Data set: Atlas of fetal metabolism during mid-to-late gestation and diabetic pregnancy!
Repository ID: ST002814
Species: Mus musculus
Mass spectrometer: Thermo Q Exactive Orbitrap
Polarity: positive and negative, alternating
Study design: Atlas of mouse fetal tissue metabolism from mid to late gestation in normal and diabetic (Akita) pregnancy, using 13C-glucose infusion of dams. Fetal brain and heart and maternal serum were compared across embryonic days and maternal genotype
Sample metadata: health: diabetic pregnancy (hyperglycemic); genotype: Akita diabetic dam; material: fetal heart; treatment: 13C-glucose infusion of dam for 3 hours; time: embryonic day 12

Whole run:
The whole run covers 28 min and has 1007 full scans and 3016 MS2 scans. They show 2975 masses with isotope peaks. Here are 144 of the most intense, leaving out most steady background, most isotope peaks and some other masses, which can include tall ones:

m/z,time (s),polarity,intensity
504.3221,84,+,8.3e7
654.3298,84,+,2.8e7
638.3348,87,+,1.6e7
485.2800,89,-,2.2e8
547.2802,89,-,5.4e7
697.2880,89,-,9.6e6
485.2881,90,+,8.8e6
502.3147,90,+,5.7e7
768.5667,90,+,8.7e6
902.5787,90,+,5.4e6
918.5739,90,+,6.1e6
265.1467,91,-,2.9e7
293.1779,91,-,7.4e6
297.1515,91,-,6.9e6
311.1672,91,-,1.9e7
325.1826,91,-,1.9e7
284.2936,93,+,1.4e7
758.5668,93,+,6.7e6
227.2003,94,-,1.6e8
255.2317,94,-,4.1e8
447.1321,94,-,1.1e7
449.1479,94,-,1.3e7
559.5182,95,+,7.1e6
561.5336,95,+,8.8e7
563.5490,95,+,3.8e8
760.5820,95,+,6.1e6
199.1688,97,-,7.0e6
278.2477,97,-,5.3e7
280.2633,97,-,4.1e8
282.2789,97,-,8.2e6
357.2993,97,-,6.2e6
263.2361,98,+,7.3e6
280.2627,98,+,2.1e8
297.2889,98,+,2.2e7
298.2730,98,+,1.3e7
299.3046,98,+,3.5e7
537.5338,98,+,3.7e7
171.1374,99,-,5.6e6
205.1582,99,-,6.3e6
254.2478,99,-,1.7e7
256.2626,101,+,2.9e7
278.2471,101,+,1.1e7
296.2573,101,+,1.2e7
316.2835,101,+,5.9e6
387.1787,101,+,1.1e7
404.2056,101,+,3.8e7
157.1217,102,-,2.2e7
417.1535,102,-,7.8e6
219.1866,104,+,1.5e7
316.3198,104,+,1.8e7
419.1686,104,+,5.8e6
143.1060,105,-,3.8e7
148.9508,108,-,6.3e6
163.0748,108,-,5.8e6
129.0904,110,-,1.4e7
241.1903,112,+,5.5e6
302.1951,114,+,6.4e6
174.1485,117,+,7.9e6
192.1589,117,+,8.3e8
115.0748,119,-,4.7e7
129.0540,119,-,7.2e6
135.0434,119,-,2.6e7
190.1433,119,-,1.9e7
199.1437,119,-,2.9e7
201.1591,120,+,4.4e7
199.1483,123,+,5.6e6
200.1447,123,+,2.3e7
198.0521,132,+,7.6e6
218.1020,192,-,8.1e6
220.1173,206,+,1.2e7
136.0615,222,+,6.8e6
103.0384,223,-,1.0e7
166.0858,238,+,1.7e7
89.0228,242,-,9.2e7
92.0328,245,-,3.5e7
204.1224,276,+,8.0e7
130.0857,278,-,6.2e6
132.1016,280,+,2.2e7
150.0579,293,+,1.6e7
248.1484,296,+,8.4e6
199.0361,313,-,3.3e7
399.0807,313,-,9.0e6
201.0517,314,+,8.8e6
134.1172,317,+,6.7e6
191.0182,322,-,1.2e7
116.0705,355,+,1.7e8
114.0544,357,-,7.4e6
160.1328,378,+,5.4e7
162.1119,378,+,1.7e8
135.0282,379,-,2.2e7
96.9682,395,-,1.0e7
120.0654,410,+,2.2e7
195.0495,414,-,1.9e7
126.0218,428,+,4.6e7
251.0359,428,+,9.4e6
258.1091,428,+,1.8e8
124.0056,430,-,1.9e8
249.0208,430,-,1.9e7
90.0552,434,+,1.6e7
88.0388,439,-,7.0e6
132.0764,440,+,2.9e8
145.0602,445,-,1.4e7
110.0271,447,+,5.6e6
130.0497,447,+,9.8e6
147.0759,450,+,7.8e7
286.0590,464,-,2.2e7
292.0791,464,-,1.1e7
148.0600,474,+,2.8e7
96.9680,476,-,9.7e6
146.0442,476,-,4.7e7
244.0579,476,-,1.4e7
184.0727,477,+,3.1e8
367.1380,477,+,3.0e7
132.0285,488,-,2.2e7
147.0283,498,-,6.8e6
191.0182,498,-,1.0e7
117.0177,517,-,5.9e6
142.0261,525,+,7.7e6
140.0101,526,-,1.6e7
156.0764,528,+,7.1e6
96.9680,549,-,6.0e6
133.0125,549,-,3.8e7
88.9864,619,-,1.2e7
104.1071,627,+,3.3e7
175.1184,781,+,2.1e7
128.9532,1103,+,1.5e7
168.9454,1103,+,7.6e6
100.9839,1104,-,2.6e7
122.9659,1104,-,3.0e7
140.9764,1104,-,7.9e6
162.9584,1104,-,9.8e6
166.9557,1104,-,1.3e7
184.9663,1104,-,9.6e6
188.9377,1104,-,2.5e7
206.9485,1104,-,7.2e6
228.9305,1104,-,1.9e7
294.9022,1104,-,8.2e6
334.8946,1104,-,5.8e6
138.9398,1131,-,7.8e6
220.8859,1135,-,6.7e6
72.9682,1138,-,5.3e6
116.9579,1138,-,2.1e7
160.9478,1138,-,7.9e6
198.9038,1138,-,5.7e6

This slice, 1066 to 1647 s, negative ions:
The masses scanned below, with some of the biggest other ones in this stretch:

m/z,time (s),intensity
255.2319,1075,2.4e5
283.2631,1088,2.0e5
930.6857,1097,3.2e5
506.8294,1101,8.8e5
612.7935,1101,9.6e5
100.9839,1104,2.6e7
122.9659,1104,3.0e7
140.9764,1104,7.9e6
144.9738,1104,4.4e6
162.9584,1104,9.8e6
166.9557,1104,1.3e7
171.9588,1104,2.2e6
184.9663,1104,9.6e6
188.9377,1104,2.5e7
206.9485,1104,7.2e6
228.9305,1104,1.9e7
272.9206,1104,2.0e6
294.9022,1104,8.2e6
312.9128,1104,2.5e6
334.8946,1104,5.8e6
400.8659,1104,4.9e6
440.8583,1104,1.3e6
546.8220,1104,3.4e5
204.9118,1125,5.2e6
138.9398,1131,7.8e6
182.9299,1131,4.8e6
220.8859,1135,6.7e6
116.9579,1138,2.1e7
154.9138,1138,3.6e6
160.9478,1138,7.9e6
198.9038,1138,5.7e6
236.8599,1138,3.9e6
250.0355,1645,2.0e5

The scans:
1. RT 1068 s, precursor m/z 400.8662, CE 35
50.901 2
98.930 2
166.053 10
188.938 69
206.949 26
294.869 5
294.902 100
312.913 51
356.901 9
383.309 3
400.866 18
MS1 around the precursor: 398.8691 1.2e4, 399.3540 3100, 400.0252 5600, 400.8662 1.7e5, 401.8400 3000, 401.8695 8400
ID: Likely inorganic or metal-containing ion. Confidence 0.80.

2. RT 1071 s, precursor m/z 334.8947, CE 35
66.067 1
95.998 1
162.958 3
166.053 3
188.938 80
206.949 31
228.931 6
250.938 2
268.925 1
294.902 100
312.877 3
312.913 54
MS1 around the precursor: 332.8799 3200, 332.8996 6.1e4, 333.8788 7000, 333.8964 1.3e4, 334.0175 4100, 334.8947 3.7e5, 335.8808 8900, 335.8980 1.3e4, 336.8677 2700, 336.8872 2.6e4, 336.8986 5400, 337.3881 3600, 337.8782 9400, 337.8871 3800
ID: Likely inorganic or metal-containing ion. Confidence 0.80.

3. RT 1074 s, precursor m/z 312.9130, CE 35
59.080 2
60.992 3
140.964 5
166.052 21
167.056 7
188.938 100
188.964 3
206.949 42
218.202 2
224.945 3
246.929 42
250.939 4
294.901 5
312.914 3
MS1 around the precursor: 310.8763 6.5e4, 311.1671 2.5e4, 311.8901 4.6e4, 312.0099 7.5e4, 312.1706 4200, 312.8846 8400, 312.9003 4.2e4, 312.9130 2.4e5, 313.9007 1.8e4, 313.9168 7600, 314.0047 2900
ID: Likely inorganic or metal-containing ion. Confidence 0.80.

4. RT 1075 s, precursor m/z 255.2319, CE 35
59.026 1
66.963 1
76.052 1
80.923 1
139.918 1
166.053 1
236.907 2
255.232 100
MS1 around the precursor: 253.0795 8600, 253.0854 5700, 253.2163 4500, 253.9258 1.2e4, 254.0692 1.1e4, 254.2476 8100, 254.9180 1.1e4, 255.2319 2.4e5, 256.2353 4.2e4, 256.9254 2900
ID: Tentative composition C16H31O2-.

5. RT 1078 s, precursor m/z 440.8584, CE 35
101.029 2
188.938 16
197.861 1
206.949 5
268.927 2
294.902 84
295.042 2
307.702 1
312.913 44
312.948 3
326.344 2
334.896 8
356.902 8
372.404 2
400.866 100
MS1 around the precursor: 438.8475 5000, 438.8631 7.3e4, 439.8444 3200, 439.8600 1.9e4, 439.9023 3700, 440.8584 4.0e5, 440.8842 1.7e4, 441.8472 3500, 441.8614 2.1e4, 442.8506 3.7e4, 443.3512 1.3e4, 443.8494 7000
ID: Likely inorganic or metal-containing ion. Confidence 0.80.

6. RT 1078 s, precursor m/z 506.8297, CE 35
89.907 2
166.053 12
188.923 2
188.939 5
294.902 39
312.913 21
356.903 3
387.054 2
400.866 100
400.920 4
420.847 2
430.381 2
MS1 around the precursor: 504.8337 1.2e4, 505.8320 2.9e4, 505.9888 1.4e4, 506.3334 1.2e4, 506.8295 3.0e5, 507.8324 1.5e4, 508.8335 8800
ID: Likely inorganic or metal-containing ion. Confidence 0.80.

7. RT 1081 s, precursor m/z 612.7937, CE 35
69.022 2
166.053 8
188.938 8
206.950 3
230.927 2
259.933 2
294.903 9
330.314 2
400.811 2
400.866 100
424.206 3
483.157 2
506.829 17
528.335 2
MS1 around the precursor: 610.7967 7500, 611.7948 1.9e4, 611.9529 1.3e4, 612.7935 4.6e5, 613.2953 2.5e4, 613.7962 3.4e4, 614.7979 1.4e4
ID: Likely inorganic or metal-containing ion. Confidence 0.80.

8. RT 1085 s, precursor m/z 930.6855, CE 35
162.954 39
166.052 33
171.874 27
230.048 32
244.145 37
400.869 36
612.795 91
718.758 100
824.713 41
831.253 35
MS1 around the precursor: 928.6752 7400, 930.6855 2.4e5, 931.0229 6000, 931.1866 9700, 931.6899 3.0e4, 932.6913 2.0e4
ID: Tentative composition C51H96NO13-. This scan alone may not settle the call. Some main peaks are unassigned, so the spectrum may be mixed.

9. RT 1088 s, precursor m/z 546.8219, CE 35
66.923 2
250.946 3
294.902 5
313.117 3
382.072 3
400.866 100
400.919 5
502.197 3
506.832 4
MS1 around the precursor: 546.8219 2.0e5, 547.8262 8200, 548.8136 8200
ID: Likely inorganic or metal-containing ion. Confidence 0.80.

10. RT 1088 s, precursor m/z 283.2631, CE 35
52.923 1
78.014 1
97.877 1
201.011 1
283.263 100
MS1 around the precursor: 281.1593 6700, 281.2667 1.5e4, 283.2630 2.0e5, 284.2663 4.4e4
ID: Ion formula C18H35O2-; adduct and structure open.

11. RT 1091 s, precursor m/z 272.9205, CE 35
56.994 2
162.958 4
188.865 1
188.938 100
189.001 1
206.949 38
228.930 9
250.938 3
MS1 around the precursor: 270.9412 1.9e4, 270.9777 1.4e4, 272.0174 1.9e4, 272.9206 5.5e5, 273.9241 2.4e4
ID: Likely inorganic or metal-containing ion. Confidence 0.80.

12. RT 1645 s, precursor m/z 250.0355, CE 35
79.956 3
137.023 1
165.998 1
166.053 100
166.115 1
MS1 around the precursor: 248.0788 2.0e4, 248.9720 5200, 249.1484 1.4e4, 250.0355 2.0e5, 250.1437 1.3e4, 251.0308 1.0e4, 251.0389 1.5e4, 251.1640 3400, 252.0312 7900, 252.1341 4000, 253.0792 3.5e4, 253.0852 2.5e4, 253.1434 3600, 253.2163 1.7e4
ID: Formula only (level 4): C8H10FNO7, [M-H]-.
Assigned peaks: 166.053 C5H9FNO4- (C3O3 lost)

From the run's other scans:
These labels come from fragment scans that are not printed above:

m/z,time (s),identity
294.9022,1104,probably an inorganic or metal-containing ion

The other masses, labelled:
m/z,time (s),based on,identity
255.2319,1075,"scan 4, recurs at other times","tentatively C16H31O2- (perhaps background, or a peak's tail)"
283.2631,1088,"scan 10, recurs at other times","probably C18H35O2- (perhaps background, or a peak's tail)"
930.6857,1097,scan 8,tentatively C51H96NO13- (the spectrum may be mixed)
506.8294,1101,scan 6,probably an inorganic or metal-containing ion
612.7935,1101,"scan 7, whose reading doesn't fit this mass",not assigned
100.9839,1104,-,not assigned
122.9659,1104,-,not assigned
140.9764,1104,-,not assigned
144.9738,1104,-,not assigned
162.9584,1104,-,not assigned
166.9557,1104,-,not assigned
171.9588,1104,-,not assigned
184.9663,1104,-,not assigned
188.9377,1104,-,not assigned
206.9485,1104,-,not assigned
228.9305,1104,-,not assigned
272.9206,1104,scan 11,probably an inorganic or metal-containing ion
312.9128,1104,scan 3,probably an inorganic or metal-containing ion
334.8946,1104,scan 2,probably an inorganic or metal-containing ion
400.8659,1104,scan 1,probably an inorganic or metal-containing ion
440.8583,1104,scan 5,probably an inorganic or metal-containing ion
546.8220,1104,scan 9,probably an inorganic or metal-containing ion
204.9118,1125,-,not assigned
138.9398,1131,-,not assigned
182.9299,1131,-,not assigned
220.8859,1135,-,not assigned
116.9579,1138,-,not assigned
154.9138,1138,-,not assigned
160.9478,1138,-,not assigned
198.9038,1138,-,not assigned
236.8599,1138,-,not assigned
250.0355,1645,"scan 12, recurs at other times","probably C8H10FNO7 [M-H]- (perhaps background, or a peak's tail)"